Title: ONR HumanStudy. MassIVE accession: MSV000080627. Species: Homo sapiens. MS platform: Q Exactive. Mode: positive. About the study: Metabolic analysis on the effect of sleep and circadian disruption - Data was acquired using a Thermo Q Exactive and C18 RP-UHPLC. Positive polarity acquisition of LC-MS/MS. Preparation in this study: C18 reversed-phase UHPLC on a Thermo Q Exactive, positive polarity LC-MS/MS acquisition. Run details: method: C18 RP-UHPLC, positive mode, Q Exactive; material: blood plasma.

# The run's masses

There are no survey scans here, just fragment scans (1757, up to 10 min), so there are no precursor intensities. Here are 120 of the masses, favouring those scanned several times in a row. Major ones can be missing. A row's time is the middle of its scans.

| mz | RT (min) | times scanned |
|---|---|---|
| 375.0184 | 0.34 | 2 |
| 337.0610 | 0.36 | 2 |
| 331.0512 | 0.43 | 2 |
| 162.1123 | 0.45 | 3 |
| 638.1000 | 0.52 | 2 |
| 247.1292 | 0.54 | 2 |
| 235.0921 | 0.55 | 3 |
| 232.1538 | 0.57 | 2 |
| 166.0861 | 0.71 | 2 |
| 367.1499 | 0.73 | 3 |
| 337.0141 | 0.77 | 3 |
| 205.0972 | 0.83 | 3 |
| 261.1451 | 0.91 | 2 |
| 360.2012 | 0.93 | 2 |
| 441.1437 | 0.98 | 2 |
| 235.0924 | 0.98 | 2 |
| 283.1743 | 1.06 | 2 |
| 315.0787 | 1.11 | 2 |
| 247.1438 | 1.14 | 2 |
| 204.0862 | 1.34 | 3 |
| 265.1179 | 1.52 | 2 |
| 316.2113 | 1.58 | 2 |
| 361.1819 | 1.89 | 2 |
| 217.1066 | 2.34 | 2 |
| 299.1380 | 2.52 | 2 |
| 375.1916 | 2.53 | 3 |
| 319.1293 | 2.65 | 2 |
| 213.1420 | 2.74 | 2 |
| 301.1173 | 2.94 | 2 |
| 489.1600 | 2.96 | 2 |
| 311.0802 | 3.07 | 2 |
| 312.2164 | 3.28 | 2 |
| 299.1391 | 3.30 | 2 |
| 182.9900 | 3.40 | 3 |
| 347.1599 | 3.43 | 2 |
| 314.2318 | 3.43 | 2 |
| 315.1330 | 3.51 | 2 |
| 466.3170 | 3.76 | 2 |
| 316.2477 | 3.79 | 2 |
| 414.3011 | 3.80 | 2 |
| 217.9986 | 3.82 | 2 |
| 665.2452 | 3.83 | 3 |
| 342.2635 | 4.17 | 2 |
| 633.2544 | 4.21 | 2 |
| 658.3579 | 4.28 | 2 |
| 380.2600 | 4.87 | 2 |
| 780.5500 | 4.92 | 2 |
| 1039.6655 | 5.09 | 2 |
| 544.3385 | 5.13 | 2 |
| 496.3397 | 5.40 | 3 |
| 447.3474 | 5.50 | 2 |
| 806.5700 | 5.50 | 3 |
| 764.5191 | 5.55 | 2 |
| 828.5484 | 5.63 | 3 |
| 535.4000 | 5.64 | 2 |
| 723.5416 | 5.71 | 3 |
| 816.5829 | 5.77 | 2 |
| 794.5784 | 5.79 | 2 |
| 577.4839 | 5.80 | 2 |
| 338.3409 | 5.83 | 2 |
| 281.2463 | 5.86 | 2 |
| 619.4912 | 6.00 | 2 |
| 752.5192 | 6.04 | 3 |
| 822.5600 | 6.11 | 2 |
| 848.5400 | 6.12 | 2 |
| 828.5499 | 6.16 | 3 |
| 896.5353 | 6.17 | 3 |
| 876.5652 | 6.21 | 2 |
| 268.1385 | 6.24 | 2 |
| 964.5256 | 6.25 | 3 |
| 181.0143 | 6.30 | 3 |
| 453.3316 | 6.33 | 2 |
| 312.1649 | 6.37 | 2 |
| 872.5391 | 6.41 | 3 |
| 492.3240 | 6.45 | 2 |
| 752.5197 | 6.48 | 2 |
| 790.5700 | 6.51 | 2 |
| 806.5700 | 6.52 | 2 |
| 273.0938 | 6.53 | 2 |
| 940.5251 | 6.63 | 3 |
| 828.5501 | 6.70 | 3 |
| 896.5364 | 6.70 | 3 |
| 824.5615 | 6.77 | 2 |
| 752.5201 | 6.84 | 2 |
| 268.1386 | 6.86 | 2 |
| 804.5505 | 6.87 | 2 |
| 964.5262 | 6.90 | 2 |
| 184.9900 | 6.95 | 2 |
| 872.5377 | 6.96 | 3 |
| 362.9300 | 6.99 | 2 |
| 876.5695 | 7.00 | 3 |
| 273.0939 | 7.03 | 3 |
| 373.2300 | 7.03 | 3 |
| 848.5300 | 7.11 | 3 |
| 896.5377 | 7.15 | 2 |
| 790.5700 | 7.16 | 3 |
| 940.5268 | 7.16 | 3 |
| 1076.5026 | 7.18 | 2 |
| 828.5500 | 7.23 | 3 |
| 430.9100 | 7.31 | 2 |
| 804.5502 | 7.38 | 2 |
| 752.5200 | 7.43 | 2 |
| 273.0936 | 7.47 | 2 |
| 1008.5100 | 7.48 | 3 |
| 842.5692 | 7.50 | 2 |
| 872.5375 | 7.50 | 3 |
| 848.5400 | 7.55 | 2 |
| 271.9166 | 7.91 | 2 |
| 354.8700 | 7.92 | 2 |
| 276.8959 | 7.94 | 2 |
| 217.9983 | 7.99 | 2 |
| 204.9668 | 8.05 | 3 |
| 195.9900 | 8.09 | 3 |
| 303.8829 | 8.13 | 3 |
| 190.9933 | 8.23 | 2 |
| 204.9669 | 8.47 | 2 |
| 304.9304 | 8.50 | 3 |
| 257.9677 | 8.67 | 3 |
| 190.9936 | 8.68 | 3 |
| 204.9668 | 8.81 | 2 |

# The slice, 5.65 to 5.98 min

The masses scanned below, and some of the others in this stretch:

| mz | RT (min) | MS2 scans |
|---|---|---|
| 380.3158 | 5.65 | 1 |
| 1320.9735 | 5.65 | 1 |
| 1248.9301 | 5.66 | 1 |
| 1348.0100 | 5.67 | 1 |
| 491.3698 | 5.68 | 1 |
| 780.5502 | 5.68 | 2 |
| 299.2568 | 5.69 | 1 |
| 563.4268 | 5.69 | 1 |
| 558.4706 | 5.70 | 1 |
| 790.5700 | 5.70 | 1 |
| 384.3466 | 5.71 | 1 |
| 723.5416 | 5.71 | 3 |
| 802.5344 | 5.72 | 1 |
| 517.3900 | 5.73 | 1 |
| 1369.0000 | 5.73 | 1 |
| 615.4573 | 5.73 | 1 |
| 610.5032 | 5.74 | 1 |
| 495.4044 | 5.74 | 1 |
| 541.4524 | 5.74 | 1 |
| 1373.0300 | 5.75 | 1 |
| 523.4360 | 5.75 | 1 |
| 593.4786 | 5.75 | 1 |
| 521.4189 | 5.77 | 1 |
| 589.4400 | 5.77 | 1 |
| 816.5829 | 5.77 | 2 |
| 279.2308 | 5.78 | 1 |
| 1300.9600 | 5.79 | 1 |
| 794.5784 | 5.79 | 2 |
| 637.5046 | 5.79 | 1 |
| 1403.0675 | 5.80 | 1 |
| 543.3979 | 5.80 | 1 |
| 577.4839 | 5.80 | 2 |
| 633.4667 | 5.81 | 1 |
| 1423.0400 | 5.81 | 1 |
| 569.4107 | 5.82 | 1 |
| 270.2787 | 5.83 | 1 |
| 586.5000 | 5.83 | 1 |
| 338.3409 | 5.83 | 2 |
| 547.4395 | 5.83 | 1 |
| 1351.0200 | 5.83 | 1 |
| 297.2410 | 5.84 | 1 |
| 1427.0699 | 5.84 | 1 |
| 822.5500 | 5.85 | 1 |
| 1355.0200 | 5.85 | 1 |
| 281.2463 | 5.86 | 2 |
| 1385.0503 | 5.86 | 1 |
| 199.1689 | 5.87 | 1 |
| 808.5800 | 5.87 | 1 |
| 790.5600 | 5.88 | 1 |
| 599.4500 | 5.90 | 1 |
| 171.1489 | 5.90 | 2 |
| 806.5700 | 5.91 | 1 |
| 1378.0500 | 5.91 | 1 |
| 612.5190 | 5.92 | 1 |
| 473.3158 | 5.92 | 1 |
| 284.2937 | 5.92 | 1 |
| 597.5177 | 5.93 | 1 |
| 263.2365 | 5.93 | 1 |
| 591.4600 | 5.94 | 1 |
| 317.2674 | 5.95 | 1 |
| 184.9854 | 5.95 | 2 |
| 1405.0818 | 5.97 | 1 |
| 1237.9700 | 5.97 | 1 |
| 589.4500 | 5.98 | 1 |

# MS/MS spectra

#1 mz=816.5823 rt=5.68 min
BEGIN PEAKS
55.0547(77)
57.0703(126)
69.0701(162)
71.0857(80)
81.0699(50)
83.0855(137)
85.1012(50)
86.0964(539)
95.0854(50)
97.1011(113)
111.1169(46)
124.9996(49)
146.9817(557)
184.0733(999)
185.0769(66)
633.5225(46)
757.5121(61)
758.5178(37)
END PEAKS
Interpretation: Fragments with one fitting formula: 97.1011 C7H13+, 86.0964 C5H12N+, 83.0855 C6H11+, 71.0857 C5H11+, 69.0701 C5H9+, 57.0703 C4H9+, 55.0547 C4H7+.

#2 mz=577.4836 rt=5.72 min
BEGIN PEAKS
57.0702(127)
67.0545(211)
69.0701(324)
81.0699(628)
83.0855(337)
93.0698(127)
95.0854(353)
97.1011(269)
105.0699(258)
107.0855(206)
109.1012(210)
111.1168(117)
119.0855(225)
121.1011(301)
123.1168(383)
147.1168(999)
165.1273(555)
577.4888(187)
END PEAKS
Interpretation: Tentatively the lipid FA 36:3;O4 (C36H66O6, [M+H-H2O]+). A better scan would help confirm this. (p = 0.57).
Peak formulas, by exact mass:
  m/z 57.0702 C4H9+
  m/z 67.0545 C5H7+
  m/z 69.0701 C5H9+
  m/z 81.0699 C6H9+
  m/z 83.0855 C6H11+
  m/z 93.0698 C7H9+
  m/z 95.0854 C7H11+
  m/z 97.1011 C7H13+
  m/z 105.0699 C8H9+
  m/z 107.0855 C8H11+
  m/z 109.1012 C8H13+
  m/z 111.1168 C8H15+
  m/z 119.0855 C9H11+
  m/z 121.1011 C9H13+
  m/z 123.1168 C9H15+
  m/z 147.1168 C11H15+
  m/z 165.1273 C11H17O+
  m/z 577.4888 precursor

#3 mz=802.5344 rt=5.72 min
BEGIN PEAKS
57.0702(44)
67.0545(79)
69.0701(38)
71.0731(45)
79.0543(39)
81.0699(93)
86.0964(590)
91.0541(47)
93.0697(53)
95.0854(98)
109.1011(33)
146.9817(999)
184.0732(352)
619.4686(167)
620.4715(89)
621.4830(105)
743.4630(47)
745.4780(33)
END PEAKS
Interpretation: Probably PC 36:5, C44H78NO8P, as [M+Na]+. (p = 0.89).
Peak formulas, by exact mass:
  m/z 57.0702 C4H9+
  m/z 67.0545 C5H7+
  m/z 81.0699 C6H9+
  m/z 86.0964 C5H12N+
  m/z 91.0541 C7H7+
  m/z 93.0697 C7H9+
  m/z 95.0854 C7H11+
  m/z 146.9817 C2H5NaO4P+
  m/z 743.4630 C41H69NaO8P+

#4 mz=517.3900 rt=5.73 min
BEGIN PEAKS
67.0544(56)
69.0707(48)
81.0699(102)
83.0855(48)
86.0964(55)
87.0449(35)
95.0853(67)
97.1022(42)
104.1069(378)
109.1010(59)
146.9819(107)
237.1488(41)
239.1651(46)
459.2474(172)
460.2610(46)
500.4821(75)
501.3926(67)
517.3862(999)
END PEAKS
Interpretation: Fragments with one fitting formula: 109.1010 C8H13+, 104.1069 C5H14NO+, 97.1022 C7H13+, 95.0853 C7H11+, 87.0449 C4H7O2+, 86.0964 C5H12N+, 83.0855 C6H11+, 81.0699 C6H9+, 69.0707 C5H9+, 67.0544 C5H7+. Commonly read as 104.1069 (choline), though other structures fit.

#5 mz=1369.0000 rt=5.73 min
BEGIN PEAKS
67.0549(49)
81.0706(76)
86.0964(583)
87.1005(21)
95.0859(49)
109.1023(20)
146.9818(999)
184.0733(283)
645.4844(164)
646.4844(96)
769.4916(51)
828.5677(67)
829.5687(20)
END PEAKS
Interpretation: Fragments with one fitting formula: 86.0964 C5H12N+, 81.0706 C6H9+.

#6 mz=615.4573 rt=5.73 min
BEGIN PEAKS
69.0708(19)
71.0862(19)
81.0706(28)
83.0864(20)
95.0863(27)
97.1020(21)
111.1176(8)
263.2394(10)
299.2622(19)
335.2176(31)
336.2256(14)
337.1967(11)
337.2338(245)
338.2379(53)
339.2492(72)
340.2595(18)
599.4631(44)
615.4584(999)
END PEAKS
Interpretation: C36H64NaO6+; most likely C36H64O6 as [M+Na]+. No structure assigned. This ion alone may not settle the call. (p = 0.73).
Peak formulas, by exact mass:
  m/z 69.0708 C5H9+
  m/z 71.0862 C5H11+
  m/z 81.0706 C6H9+
  m/z 83.0864 C6H11+
  m/z 95.0863 C7H11+
  m/z 97.1020 C7H13+
  m/z 335.2176 C18H32NaO4+
  m/z 337.2338 C18H34NaO4+
  m/z 339.2492 C18H36NaO4+
  m/z 615.4584 precursor

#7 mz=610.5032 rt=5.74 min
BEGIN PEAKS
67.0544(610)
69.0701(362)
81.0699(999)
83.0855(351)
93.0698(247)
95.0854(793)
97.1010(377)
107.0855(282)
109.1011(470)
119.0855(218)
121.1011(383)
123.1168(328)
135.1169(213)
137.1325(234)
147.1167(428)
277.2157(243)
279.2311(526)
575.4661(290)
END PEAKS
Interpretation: Elutes with scan 6, and the two masses fit one molecule, C36H64O6, as [M+Na]+ there and [M+NH4]+ here. Tentatively the lipid FA 36:4;O4 (C36H64O6, [M+NH4]+). (p = 0.52).
Peak formulas, by exact mass:
  m/z 67.0544 C5H7+
  m/z 69.0701 C5H9+
  m/z 81.0699 C6H9+
  m/z 83.0855 C6H11+
  m/z 93.0698 C7H9+
  m/z 95.0854 C7H11+
  m/z 97.1010 C7H13+
  m/z 107.0855 C8H11+
  m/z 109.1011 C8H13+
  m/z 119.0855 C9H11+
  m/z 121.1011 C9H13+
  m/z 123.1168 C9H15+
  m/z 135.1169 C10H15+
  m/z 137.1325 C10H17+
  m/z 147.1167 C11H15+
  m/z 277.2157 C18H29O2+
  m/z 279.2311 C18H31O2+
  m/z 575.4661 C36H63O5+

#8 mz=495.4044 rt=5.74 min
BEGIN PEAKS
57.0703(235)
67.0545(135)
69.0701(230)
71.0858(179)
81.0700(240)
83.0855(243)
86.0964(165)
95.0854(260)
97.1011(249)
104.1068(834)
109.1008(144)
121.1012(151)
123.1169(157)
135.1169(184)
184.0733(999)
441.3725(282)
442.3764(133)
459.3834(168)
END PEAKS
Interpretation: Neutral losses: 2 H2O to 459.3834, 3 H2O to 441.3725. Fragments with one fitting formula: 135.1169 C10H15+, 123.1169 C9H15+, 121.1012 C9H13+, 109.1008 C8H13+, 104.1068 C5H14NO+, 97.1011 C7H13+, 95.0854 C7H11+, 86.0964 C5H12N+, 83.0855 C6H11+, 81.0700 C6H9+, 71.0858 C5H11+, 69.0701 C5H9+, 67.0545 C5H7+, 57.0703 C4H9+. Commonly read as 104.1068 (choline), though other structures fit.

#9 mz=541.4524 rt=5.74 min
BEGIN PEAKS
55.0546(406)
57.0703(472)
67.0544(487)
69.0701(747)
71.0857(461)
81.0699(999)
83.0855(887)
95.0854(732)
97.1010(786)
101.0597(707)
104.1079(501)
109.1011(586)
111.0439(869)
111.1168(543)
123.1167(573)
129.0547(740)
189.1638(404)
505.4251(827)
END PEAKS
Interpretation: Fragments with one fitting formula: 123.1167 C9H15+, 111.1168 C8H15+, 109.1011 C8H13+, 104.1079 C5H14NO+, 97.1010 C7H13+, 95.0854 C7H11+, 83.0855 C6H11+, 81.0699 C6H9+, 71.0857 C5H11+, 69.0701 C5H9+, 67.0544 C5H7+, 57.0703 C4H9+, 55.0546 C4H7+. Commonly read as 104.1079 (choline), though other structures fit.

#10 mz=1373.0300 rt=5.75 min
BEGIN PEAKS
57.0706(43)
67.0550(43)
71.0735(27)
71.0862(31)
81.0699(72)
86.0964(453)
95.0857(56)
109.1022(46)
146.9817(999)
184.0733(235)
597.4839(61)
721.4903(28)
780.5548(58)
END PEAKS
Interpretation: Fragments with one fitting formula: 95.0857 C7H11+, 86.0964 C5H12N+, 81.0699 C6H9+.

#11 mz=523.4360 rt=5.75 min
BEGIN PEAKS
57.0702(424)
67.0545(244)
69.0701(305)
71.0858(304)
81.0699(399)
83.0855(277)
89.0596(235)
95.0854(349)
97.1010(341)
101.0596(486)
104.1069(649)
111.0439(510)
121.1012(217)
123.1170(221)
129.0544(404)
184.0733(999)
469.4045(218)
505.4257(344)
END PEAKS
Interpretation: Neutral losses: H2O to 505.4257, 3 H2O to 469.4045. Fragments with one fitting formula: 123.1170 C9H15+, 121.1012 C9H13+, 104.1069 C5H14NO+, 97.1010 C7H13+, 95.0854 C7H11+, 89.0596 C4H9O2+, 83.0855 C6H11+, 81.0699 C6H9+, 71.0858 C5H11+, 69.0701 C5H9+, 67.0545 C5H7+, 57.0702 C4H9+. Commonly read as 104.1069 (choline), 89.0596 (polyethylene glycol unit), though other structures fit.

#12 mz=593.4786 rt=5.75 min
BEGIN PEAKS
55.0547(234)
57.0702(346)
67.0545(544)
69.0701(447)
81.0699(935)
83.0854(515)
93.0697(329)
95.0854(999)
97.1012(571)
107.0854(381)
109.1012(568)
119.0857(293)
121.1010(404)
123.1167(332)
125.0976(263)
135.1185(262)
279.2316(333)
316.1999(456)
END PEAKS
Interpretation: Appears at about the same time as scan 7, and together they fit one molecule, C36H64O6, as [M+NH4]+ there and [M+H]+ here. That would make the ion C36H65O6+.
Peak formulas, by exact mass:
  m/z 55.0547 C4H7+
  m/z 57.0702 C4H9+
  m/z 67.0545 C5H7+
  m/z 69.0701 C5H9+
  m/z 81.0699 C6H9+
  m/z 83.0854 C6H11+
  m/z 93.0697 C7H9+
  m/z 95.0854 C7H11+
  m/z 97.1012 C7H13+
  m/z 107.0854 C8H11+
  m/z 109.1012 C8H13+
  m/z 119.0857 C9H11+
  m/z 121.1010 C9H13+
  m/z 123.1167 C9H15+
  m/z 279.2316 C18H31O2+

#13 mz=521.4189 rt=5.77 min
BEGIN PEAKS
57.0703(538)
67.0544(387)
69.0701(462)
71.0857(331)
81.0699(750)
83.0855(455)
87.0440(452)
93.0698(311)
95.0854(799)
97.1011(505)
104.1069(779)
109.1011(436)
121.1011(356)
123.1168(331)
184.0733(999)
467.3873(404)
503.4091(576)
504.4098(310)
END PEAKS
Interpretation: Neutral losses: H2O to 503.4091, 3 H2O to 467.3873. Fragments with one fitting formula: 123.1168 C9H15+, 121.1011 C9H13+, 109.1011 C8H13+, 104.1069 C5H14NO+, 97.1011 C7H13+, 95.0854 C7H11+, 93.0698 C7H9+, 87.0440 C4H7O2+, 83.0855 C6H11+, 81.0699 C6H9+, 71.0857 C5H11+, 69.0701 C5H9+, 67.0544 C5H7+, 57.0703 C4H9+. Commonly read as 104.1069 (choline), though other structures fit.

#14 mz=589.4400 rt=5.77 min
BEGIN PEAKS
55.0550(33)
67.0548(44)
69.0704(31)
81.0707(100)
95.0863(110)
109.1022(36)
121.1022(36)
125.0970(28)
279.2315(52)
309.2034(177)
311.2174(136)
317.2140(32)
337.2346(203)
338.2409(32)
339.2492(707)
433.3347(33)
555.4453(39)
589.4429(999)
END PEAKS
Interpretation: Fragments with one fitting formula: 121.1022 C9H13+, 109.1022 C8H13+, 95.0863 C7H11+, 81.0707 C6H9+, 67.0548 C5H7+.

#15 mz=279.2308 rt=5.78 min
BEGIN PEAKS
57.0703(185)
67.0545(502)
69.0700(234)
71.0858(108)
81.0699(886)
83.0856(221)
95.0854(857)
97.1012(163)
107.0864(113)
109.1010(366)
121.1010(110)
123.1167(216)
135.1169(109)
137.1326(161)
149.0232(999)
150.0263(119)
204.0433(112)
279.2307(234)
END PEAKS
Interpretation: The ion is C18H31O2+. (p = 1.00). Class: Fatty Acyls.
Peak formulas, by exact mass:
  m/z 57.0703 C4H9+
  m/z 67.0545 C5H7+
  m/z 69.0700 C5H9+
  m/z 71.0858 C5H11+
  m/z 81.0699 C6H9+
  m/z 83.0856 C6H11+
  m/z 95.0854 C7H11+
  m/z 97.1012 C7H13+
  m/z 107.0864 C8H11+
  m/z 109.1010 C8H13+
  m/z 121.1010 C9H13+
  m/z 123.1167 C9H15+
  m/z 135.1169 C10H15+
  m/z 137.1326 C10H17+
  m/z 279.2307 precursor

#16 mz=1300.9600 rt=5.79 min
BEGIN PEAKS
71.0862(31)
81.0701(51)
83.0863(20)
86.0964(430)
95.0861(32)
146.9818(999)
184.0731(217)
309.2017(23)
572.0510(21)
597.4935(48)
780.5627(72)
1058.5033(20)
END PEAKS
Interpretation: Fragments with one fitting formula: 86.0964 C5H12N+, 81.0701 C6H9+.

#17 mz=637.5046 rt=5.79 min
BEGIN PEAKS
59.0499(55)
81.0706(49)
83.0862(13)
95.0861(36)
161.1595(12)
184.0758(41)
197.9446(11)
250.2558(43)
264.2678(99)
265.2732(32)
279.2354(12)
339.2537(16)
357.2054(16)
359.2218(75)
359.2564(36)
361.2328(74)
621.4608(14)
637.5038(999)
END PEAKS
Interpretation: Fragments with one fitting formula: 95.0861 C7H11+, 83.0862 C6H11+, 81.0706 C6H9+, 59.0499 C3H7O+.

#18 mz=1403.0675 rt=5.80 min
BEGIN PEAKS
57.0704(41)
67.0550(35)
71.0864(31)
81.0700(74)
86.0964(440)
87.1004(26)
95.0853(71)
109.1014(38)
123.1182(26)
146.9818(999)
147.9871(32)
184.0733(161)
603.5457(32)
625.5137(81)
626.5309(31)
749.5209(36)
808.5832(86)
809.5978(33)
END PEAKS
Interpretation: Fragments with one fitting formula: 95.0853 C7H11+, 86.0964 C5H12N+, 81.0700 C6H9+.

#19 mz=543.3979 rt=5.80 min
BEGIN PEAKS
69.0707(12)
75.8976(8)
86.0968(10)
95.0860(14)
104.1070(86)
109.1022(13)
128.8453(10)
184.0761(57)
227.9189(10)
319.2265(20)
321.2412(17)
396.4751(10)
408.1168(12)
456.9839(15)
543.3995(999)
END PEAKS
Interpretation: Fragments with one fitting formula: 109.1022 C8H13+, 104.1070 C5H14NO+, 95.0860 C7H11+, 86.0968 C5H12N+, 69.0707 C5H9+. Commonly read as 104.1070 (choline), though other structures fit.

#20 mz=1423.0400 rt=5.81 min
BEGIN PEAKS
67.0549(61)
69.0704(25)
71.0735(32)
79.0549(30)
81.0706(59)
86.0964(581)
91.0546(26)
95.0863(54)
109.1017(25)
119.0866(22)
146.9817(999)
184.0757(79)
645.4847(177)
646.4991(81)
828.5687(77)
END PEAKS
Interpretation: Fragments with one fitting formula: 95.0863 C7H11+, 86.0964 C5H12N+, 81.0706 C6H9+, 67.0549 C5H7+.

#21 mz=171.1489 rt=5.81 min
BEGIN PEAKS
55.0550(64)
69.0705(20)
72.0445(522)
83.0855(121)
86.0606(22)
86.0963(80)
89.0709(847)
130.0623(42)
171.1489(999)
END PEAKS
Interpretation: C9H19N2O+; most likely C9H18N2O as [M+H]+. No structure assigned. (p = 0.88).
Possible structures for C9H18N2O [M+H]+ (probability):
  3-Cyclohexyl-1,1-dimethylurea, CN(C)C(=O)NC1CCCCC1: 27%
  other: 73%
Peak formulas, by exact mass:
  m/z 55.0550 C4H7+
  m/z 72.0445 C3H6NO+
  m/z 83.0855 C6H11+
  m/z 86.0963 C5H12N+
  m/z 89.0709 C3H9N2O+
  m/z 171.1489 precursor

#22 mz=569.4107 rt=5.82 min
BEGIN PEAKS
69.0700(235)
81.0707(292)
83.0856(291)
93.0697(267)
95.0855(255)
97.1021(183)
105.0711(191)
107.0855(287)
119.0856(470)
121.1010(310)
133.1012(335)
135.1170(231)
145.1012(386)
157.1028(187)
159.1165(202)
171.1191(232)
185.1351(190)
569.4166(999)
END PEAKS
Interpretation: Fragments with one fitting formula: 159.1165 C12H15+, 145.1012 C11H13+, 135.1170 C10H15+, 133.1012 C10H13+, 121.1010 C9H13+, 119.0856 C9H11+, 107.0855 C8H11+, 97.1021 C7H13+, 95.0855 C7H11+, 93.0697 C7H9+, 83.0856 C6H11+, 81.0707 C6H9+, 69.0700 C5H9+.

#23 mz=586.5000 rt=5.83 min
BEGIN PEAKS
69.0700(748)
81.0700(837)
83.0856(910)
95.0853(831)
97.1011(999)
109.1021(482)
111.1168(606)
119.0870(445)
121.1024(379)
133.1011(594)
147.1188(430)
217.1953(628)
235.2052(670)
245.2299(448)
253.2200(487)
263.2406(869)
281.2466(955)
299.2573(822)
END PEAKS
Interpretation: Tentative composition C34H68NO6+. (p = 0.68).
Peak formulas, by exact mass:
  m/z 69.0700 C5H9+
  m/z 81.0700 C6H9+
  m/z 83.0856 C6H11+
  m/z 95.0853 C7H11+
  m/z 97.1011 C7H13+
  m/z 109.1021 C8H13+
  m/z 111.1168 C8H15+
  m/z 133.1011 C10H13+
  m/z 217.1953 C16H25+
  m/z 235.2052 C16H27O+
  m/z 281.2466 C18H33O2+
  m/z 299.2573 C18H35O3+

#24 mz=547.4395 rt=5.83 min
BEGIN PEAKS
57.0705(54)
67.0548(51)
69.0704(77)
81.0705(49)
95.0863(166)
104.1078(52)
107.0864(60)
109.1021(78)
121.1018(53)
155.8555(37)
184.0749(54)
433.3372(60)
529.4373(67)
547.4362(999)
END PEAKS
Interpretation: Fragments with one fitting formula: 121.1018 C9H13+, 109.1021 C8H13+, 107.0864 C8H11+, 104.1078 C5H14NO+, 95.0863 C7H11+, 81.0705 C6H9+, 69.0704 C5H9+, 67.0548 C5H7+, 57.0705 C4H9+. Commonly read as 104.1078 (choline), though other structures fit.

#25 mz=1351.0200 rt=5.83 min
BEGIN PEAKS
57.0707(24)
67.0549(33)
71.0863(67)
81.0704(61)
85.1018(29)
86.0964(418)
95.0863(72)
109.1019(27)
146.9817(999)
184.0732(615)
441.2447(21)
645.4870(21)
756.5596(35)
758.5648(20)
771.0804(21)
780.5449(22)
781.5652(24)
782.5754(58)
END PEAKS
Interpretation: Fragments with one fitting formula: 95.0863 C7H11+, 86.0964 C5H12N+, 81.0704 C6H9+, 71.0863 C5H11+.

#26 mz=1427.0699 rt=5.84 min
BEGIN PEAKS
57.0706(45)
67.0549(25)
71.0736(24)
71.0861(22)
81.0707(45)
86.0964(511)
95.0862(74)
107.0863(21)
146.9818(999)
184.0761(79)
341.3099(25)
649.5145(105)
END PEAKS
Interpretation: Fragments with one fitting formula: 95.0862 C7H11+, 86.0964 C5H12N+.

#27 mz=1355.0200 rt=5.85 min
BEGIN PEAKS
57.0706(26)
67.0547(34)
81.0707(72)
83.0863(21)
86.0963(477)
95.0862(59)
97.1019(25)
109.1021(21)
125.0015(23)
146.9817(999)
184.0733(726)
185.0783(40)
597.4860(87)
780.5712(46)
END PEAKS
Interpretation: Fragments with one fitting formula: 95.0862 C7H11+, 86.0963 C5H12N+, 81.0707 C6H9+.

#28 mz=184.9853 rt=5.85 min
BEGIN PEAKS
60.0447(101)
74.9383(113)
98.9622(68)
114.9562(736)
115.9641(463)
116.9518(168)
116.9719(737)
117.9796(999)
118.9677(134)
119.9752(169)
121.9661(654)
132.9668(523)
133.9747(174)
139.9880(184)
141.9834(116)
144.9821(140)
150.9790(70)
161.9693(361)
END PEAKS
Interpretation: Likely inorganic or metal-containing ion. (p = 0.80)

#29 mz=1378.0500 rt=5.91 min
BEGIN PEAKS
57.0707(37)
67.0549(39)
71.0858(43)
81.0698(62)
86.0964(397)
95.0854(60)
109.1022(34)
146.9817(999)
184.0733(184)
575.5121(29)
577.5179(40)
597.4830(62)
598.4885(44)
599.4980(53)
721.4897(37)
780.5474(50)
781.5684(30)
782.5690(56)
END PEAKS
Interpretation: Fragments with one fitting formula: 95.0854 C7H11+, 86.0964 C5H12N+, 81.0698 C6H9+.

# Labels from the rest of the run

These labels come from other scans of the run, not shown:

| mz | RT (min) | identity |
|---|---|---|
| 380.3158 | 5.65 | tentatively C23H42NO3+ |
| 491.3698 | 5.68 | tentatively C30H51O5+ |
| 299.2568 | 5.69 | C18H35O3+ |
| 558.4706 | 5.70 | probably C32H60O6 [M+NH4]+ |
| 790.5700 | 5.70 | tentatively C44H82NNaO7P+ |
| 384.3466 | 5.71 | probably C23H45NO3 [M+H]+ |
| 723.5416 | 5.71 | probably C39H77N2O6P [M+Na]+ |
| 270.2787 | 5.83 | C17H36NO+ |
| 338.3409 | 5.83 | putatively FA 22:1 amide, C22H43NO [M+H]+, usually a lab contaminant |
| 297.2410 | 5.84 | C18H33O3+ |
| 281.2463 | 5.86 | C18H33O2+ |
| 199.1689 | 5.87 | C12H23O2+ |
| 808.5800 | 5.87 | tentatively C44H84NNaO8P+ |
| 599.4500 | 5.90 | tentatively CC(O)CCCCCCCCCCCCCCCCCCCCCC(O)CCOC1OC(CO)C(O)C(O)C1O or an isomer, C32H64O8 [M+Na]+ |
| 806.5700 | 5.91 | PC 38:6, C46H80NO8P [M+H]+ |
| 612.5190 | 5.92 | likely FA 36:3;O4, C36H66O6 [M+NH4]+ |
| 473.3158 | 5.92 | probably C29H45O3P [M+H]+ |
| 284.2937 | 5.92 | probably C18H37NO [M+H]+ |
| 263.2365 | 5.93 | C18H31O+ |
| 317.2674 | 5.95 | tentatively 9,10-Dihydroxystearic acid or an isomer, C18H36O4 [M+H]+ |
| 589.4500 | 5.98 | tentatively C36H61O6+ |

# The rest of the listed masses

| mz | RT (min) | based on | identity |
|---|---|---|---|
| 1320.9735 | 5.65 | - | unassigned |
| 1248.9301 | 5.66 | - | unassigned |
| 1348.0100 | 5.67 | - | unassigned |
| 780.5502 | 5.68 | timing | probably [M+H]+ of the molecule that gives 802.5344 (likely PC 36:5) |
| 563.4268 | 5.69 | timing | probably [M+Na]+ of the molecule that gives 558.4706 (C32H60O6) |
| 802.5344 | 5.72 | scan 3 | likely PC 36:5, C44H78NO8P [M+Na]+ |
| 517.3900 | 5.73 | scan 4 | unassigned |
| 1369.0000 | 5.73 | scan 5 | unassigned |
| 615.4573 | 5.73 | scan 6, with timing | probably [M+Na]+ of the molecule that gives 610.5032 (tentatively FA 36:4;O4) |
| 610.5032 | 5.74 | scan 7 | tentatively FA 36:4;O4, C36H64O6 [M+NH4]+ |
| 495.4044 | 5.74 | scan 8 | unassigned |
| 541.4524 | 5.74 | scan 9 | unassigned |
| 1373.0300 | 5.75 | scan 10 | unassigned |
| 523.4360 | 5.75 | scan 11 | unassigned |
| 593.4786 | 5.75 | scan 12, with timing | probably [M+H]+ of the molecule that gives 610.5032 (tentatively FA 36:4;O4) |
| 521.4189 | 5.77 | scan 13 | unassigned |
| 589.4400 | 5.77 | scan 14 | unassigned |
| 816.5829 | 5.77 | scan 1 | unassigned |
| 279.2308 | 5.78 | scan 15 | C18H31O2+ |
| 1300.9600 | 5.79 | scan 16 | unassigned |
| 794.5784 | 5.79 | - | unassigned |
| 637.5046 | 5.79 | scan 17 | unassigned |
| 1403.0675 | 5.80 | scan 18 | unassigned |
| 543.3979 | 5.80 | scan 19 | unassigned |
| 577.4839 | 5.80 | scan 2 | tentatively FA 36:3;O4, C36H66O6 [M+H-H2O]+ |
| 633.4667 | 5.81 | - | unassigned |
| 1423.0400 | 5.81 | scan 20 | unassigned |
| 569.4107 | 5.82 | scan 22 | unassigned |
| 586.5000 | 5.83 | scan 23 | tentatively C34H68NO6+ |
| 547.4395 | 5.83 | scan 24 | unassigned |
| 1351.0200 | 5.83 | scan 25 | unassigned |
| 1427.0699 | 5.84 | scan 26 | unassigned |
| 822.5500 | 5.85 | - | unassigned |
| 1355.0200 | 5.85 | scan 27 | unassigned |
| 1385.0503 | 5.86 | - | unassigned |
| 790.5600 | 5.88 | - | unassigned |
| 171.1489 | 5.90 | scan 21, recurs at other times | probably C9H18N2O [M+H]+ (perhaps background, or a peak's tail) |
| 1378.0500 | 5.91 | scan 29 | unassigned |
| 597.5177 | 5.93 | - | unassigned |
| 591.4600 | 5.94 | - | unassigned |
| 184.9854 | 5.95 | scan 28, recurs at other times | probably an inorganic or metal-containing ion (perhaps background, or a peak's tail) |
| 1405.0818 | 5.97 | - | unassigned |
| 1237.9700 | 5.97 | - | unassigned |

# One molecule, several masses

- At 5.70 min, 2 masses probably come from one molecule, C32H60O6: 558.4706 [M+NH4]+ and 563.4268 [M+Na]+.
- At 5.72 min, 2 masses probably come from one molecule, likely PC 36:5 (C44H78NO8P): 802.5344 [M+Na]+ and 780.5502 [M+H]+.
- At 5.74 min, 3 masses probably come from one molecule, tentatively FA 36:4;O4 (C36H64O6): 610.5032 [M+NH4]+, 593.4786 [M+H]+ and 615.4573 [M+Na]+.